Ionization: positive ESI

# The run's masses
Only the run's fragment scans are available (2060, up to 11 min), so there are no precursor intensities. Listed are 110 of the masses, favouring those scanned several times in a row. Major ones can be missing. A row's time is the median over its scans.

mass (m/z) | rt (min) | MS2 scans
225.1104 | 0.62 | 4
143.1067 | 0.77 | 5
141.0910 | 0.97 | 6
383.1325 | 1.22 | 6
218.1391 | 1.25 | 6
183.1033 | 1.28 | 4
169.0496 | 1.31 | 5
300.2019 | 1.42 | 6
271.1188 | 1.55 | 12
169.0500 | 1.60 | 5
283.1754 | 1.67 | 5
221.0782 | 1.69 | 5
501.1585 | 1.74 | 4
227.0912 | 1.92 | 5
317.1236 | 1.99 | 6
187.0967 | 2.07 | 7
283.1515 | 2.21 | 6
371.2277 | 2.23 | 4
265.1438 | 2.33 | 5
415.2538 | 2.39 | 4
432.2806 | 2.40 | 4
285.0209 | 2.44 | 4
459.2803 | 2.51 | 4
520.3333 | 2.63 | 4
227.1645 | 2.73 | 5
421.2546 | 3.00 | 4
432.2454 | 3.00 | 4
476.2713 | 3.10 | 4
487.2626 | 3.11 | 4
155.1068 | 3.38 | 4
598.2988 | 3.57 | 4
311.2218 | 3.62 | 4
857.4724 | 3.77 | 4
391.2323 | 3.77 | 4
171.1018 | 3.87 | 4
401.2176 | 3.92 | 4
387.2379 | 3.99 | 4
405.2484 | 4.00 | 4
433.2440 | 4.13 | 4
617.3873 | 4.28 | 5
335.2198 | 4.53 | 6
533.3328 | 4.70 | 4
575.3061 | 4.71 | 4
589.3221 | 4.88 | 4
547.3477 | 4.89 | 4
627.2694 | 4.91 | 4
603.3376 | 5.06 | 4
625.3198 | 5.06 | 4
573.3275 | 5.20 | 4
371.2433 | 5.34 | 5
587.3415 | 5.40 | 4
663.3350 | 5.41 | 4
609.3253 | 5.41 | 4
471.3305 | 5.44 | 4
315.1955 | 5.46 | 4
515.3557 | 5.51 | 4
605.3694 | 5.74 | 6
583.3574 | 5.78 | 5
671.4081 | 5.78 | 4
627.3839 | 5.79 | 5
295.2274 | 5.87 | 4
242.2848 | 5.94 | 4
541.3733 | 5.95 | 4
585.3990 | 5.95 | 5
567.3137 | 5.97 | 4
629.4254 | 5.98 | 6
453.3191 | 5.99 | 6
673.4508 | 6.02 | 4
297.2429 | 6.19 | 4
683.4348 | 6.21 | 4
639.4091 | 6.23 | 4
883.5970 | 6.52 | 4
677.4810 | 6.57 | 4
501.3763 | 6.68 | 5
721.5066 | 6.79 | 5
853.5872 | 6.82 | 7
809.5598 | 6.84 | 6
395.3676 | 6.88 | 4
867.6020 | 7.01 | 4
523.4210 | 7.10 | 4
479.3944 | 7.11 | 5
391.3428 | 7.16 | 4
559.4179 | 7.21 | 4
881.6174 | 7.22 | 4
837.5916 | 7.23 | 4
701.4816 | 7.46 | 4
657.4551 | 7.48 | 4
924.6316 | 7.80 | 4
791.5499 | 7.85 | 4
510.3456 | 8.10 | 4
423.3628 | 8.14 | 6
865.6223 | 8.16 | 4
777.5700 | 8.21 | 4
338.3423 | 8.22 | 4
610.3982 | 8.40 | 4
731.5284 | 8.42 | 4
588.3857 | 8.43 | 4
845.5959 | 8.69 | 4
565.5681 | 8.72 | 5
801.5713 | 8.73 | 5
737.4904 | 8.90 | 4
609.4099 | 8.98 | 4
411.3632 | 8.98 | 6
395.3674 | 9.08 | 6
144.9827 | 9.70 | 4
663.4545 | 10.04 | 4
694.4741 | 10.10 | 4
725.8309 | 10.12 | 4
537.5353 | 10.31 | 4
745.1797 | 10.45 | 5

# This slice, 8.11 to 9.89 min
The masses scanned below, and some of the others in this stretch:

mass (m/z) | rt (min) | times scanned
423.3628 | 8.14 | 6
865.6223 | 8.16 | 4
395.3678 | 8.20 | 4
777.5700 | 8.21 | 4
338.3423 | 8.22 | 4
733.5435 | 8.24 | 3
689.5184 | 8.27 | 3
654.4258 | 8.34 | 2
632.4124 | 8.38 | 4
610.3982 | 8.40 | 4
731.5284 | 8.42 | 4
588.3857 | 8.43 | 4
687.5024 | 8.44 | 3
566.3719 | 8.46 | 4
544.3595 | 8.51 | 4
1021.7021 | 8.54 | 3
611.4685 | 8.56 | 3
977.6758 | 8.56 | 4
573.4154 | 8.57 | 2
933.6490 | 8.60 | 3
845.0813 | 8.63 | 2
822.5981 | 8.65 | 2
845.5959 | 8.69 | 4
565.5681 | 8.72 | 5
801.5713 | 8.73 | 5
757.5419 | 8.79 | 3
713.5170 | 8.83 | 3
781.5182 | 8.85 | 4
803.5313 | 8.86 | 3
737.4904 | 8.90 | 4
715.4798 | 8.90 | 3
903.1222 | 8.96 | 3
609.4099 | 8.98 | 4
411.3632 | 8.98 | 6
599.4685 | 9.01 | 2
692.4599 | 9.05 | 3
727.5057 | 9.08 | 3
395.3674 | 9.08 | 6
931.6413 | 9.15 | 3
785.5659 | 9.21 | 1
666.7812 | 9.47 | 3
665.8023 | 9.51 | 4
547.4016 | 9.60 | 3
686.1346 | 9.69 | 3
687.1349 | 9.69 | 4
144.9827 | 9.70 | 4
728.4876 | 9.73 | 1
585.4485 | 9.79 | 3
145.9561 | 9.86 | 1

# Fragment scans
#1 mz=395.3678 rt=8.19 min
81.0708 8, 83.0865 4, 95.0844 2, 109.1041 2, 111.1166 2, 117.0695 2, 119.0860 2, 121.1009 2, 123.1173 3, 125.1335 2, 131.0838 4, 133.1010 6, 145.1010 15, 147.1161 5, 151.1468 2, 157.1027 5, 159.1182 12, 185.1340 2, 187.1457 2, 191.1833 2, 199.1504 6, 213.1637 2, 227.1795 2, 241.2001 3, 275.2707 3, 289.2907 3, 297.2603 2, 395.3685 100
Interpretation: Composition C29H47+; not identified further. A better scan would help confirm this.

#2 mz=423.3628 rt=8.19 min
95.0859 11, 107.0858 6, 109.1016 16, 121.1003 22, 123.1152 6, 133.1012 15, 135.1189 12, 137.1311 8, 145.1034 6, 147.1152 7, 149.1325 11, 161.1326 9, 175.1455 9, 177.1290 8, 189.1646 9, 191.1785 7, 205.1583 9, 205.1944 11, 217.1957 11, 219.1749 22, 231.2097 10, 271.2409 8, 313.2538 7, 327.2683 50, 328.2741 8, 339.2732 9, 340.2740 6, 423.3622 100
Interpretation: C30H47O+; most likely C30H46O as [M+H]+. No structure assigned. Estimated probability 0.83.
Fragment ions: 95.0859 C7H11+; 107.0858 C8H11+; 109.1016 C8H13+; 121.1003 C9H13+; 133.1012 C10H13+; 149.1325 C11H17+; 161.1326 C12H17+; 189.1646 C14H21+; 191.1785 C14H23+; 205.1583 C14H21O+; 205.1944 C15H25+; 217.1957 C16H25+; 219.1749 C15H23O+; 231.2097 C17H27+; 271.2409 C20H31+; 313.2538 C22H33O+; 327.2683 C23H35O+ loss of C7H12; 423.3622 C30H47O+ (precursor)

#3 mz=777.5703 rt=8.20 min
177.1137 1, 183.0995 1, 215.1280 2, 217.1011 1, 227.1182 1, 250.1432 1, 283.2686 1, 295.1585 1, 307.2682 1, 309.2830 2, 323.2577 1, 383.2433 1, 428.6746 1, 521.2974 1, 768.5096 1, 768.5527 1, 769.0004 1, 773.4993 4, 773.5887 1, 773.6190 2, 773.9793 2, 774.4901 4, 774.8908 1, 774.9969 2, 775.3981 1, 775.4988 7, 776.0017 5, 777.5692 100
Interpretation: Best ion formula, uncertain: C40H82NaO12+. This ion alone may not settle the call.

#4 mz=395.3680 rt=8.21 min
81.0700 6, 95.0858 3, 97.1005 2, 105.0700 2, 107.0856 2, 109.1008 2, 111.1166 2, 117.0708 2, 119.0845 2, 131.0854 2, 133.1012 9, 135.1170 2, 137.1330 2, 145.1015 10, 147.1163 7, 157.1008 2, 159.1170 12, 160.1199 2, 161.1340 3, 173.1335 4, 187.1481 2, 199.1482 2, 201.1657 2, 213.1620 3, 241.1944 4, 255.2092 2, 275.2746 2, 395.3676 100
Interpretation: Best ion formula, uncertain: C29H47+. Estimated probability 0.88. Class: Steroids and steroid derivatives.
Fragment ions: 81.0700 C6H9+; 95.0858 C7H11+; 97.1005 C7H13+; 105.0700 C8H9+; 107.0856 C8H11+; 109.1008 C8H13+; 111.1166 C8H15+; 117.0708 C9H9+; 131.0854 C10H11+; 133.1012 C10H13+; 135.1170 C10H15+; 137.1330 C10H17+; 145.1015 C11H13+; 147.1163 C11H15+; 157.1008 C12H13+; 159.1170 C12H15+; 173.1335 C13H17+; 187.1481 C14H19+; 199.1482 C15H19+; 241.1944 C18H25+; 275.2746 C20H35+; 395.3676 C29H47+ (precursor)
Ranked candidates: Ikshusterol, CCC(CCC(C)C1CCC2C3C(O)C=C4CC(O)CCC4(C)C3CCC12C)C(C)C as [M+H-2H2O]+, p=19%; Stigmast-4-ene-3,6-diol, CCC(CCC(C)C1CCC2C3CC(O)C4=CC(O)CCC4(C)C3CCC12C)C(C)C as [M+H-2H2O]+, p=4%; CCC(CCC(C)C1CCC2C3C=CC4=CC=CCC4(C)C3CCC12C)C(C)C as [M+H]+, p=4%; not listed, p=73%

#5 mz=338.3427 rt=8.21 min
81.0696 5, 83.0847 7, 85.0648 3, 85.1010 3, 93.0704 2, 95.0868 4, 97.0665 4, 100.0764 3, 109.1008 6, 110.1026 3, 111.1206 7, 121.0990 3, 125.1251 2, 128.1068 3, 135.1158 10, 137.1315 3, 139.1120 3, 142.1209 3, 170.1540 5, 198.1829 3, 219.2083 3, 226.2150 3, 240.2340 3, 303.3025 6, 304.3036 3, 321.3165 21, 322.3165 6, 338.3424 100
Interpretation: C22H44NO+; most likely C22H43NO as [M+H]+. No structure assigned.

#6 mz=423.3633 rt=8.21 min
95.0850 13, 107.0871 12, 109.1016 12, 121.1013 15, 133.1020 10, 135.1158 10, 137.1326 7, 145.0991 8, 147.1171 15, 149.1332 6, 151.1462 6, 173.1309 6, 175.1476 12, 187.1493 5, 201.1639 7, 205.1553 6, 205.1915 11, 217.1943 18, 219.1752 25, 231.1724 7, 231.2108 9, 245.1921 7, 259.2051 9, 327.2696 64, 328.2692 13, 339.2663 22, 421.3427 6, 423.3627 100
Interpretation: C30H47O+; most likely C30H46O as [M+H]+. No structure assigned. Estimated probability 0.82.
Fragment ions: 95.0850 C7H11+; 109.1016 C8H13+; 121.1013 C9H13+; 133.1020 C10H13+; 137.1326 C10H17+; 147.1171 C11H15+; 149.1332 C11H17+; 175.1476 C13H19+; 201.1639 C15H21+; 217.1943 C16H25+; 219.1752 C15H23O+; 231.2108 C17H27+; 259.2051 C18H27O+; 327.2696 C23H35O+ loss of C7H12; 423.3627 C30H47O+ (precursor)

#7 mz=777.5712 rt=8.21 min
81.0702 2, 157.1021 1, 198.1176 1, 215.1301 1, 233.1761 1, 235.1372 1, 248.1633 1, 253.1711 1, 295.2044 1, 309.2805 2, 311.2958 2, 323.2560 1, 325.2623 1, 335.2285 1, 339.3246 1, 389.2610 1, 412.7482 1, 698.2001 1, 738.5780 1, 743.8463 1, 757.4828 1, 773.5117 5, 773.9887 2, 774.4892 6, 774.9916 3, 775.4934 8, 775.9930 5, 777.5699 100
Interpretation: Best ion formula, uncertain: C40H82NaO12+. This ion alone may not settle the call.

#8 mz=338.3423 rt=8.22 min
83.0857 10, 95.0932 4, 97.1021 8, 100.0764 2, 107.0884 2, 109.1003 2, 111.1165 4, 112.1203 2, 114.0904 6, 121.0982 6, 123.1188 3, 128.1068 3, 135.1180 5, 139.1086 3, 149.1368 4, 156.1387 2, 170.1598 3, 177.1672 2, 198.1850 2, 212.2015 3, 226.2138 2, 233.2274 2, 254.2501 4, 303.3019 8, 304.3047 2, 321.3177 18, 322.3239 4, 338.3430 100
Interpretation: Composition C22H44NO+; not identified further.

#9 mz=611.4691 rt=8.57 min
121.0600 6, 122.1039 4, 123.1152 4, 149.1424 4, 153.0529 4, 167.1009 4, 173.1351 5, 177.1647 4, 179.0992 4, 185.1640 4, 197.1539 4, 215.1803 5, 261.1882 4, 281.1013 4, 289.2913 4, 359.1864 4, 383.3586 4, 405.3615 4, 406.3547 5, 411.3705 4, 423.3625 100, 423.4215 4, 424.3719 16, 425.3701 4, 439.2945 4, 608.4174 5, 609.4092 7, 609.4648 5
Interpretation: C39H63O5+; most likely C39H62O5 as [M+H]+. No structure assigned. A better scan would help confirm this. Estimated probability 0.80.
Fragment ions: 215.1803 C16H23+; 359.1864 C21H27O5+; 423.3625 C30H47O+; 424.3719 C30H48O+•

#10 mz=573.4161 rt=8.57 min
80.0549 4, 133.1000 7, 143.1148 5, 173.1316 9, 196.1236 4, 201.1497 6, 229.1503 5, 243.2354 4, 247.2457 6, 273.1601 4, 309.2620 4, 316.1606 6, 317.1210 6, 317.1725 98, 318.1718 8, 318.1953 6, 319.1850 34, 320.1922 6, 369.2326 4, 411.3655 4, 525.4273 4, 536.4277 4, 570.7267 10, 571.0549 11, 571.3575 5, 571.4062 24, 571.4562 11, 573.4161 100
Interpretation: Best ion formula, uncertain: C35H57O6+. A better scan would help confirm this.

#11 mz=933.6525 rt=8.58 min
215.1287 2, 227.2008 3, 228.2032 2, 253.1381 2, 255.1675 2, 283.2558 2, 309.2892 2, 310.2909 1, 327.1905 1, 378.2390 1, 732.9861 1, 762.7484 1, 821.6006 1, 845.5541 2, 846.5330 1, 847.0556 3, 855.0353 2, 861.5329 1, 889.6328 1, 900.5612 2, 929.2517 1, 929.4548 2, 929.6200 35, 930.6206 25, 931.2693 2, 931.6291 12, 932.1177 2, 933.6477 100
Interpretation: Best ion formula, uncertain: C48H94NaO15+. This ion alone may not settle the call.

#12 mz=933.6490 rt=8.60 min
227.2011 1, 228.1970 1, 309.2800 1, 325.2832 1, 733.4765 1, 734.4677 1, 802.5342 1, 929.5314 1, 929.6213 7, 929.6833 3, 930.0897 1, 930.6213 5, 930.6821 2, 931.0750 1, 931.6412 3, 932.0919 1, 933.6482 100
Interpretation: Best ion formula, uncertain: C48H94NaO15+. This ion alone may not settle the call.

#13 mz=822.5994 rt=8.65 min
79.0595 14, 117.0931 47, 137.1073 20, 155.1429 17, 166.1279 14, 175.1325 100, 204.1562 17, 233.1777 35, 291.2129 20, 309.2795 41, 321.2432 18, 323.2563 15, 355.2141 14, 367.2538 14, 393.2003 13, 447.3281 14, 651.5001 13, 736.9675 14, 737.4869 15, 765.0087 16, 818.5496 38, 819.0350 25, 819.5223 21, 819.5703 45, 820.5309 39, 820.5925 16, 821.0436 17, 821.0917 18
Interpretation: Best ion formula, uncertain: C47H85NO8P+. A better scan would help confirm this.

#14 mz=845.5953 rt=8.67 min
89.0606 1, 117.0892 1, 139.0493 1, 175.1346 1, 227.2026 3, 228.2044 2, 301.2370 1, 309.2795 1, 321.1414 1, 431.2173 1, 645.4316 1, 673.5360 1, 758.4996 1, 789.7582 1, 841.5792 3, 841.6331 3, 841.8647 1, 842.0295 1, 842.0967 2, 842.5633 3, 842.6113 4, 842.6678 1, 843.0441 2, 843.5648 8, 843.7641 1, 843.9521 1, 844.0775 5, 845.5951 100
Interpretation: Best ion formula, uncertain: C44H86NaO13+. A better scan would help confirm this.

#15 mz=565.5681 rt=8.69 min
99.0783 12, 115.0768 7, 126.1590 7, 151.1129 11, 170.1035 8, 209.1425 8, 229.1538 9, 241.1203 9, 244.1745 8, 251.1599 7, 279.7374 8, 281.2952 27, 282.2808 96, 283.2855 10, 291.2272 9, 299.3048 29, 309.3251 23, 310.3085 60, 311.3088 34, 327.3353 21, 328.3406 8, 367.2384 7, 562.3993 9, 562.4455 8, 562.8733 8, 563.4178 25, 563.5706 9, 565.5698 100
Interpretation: Composition C36H73N2O2+; not identified further. A better scan would help confirm this.

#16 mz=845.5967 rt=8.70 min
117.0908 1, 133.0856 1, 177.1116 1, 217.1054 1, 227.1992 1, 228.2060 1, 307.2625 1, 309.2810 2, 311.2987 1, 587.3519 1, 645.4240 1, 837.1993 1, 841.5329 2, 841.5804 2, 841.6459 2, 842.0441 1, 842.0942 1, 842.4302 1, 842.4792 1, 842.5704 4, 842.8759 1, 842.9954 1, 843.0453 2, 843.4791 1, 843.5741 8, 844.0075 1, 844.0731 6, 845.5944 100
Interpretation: Best ion formula, uncertain: C44H86NaO13+. A better scan would help confirm this.

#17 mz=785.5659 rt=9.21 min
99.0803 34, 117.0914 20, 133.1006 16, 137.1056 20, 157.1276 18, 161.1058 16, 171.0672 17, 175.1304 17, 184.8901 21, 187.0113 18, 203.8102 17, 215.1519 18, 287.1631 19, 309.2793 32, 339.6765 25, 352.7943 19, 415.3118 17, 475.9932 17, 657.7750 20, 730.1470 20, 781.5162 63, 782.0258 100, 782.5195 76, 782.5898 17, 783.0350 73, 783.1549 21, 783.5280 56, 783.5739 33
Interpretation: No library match. Formula: undetermined. By mass alone: 133.1006 C10H13+, 117.0914 C6H13O2+, 99.0803 C6H11O+.

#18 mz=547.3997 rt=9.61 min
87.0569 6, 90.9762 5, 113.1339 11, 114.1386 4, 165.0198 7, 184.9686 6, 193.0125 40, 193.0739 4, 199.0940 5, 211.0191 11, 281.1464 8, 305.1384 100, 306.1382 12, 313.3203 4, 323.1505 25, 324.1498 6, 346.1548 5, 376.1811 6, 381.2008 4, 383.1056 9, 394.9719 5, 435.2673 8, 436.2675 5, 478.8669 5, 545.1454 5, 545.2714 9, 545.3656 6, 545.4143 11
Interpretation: Tentatively Tris(2-ethylhexyl)trimellitate, CCCCC(CC)COC(=O)c1ccc(C(=O)OCC(CC)CCCC)c(C(=O)OCC(CC)CCCC)c1 or a related isomer (C33H54O6, [M+H]+). Estimated probability 0.58.
Fragment ions: 193.0125 C9H5O5+; 305.1384 C17H21O5+
Ranked candidates for C33H54O6 [M+H]+: Tris(2-ethylhexyl)trimellitate, CCCCC(CC)COC(=O)c1ccc(C(=O)OCC(CC)CCCC)c(C(=O)OCC(CC)CCCC)c1, p=22%; trioctyl benzene-1,2,4-tricarboxylate, CCCCCCCCOC(=O)c1ccc(C(=O)OCCCCCCCC)c(C(=O)OCCCCCCCC)c1, p=21%; tris(2-methylheptyl) benzene-1,2,4-tricarboxylate, CCCCCC(C)COC(=O)c1ccc(C(=O)OCC(C)CCCCC)c(C(=O)OCC(C)CCCCC)c1, p=6%; not listed, p=51%

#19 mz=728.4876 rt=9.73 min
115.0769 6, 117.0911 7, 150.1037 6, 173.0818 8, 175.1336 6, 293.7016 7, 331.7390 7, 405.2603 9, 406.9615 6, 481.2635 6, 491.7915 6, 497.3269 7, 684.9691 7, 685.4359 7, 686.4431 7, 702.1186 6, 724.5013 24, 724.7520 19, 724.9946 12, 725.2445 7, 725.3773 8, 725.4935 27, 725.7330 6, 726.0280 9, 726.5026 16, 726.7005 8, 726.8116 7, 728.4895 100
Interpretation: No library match. Formula: undetermined. Neutral losses: C3H6 to 686.4431. By mass alone: 117.0911 C6H13O2+.

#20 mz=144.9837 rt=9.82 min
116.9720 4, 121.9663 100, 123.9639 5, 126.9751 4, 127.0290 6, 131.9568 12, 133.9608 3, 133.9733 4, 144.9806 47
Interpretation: Best ion formula, uncertain: C5H2N2NaS+. A better scan would help confirm this. Much of the strong signal is not assigned to this ion.

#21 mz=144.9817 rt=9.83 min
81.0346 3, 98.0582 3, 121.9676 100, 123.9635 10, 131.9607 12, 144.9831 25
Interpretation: Reads as inorganic or metal-containing ion. Estimated probability 0.80.

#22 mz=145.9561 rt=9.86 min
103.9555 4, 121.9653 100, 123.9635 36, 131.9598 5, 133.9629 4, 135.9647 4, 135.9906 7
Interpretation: Reads as inorganic or metal-containing ion. Estimated probability 0.80.

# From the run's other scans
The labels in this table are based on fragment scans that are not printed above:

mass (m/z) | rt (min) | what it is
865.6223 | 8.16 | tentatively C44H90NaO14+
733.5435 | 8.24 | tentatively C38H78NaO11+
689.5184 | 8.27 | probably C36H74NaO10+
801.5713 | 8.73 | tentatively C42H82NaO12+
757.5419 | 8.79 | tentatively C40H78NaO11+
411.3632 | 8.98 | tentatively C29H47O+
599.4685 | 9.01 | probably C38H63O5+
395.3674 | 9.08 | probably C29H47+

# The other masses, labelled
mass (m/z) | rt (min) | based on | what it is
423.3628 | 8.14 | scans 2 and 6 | probably C30H46O [M+H]+
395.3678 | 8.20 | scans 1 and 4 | probably C29H47+
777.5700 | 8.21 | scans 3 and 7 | tentatively C40H82NaO12+
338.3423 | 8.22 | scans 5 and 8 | probably C22H43NO [M+H]+
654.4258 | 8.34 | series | probably an ethoxylated polymer, one of a series with steps of C2H4O
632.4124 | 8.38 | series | probably an ethoxylated polymer, one of a series with steps of C2H4O
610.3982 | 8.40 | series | probably an ethoxylated polymer, one of a series with steps of C2H4O
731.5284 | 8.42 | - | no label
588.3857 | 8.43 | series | probably an ethoxylated polymer, one of a series with steps of C2H4O
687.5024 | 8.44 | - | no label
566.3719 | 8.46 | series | probably an ethoxylated polymer, one of a series with steps of C2H4O
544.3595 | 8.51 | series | probably an ethoxylated polymer, one of a series with steps of C2H4O
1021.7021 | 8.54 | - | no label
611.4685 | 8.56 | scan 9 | probably C39H62O5 [M+H]+
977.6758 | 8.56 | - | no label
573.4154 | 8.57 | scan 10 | tentatively C35H57O6+
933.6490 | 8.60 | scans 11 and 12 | tentatively C48H94NaO15+
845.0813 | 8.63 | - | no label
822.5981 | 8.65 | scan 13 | tentatively C47H85NO8P+
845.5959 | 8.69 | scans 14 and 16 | tentatively C44H86NaO13+
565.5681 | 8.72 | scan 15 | probably C36H73N2O2+
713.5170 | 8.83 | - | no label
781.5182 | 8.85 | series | probably an ethoxylated polymer, one of a series with steps of C2H4O
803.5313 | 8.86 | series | probably an ethoxylated polymer, one of a series with steps of C2H4O
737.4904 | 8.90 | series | probably an ethoxylated polymer, one of a series with steps of C2H4O
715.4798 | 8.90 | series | probably an ethoxylated polymer, one of a series with steps of C2H4O
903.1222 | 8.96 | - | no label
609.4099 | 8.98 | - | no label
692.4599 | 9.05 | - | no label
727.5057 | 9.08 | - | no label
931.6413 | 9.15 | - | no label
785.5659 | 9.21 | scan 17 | no label
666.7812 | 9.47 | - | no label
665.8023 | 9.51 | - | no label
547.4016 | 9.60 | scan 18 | tentatively Tris(2-ethylhexyl)trimellitate or an isomer, C33H54O6 [M+H]+, usually a lab contaminant
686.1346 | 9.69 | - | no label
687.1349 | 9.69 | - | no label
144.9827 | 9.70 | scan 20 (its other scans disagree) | tentatively C5H2N2NaS+ (the spectrum may be mixed)
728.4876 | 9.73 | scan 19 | no label
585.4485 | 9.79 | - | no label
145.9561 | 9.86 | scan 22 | probably an inorganic or metal-containing ion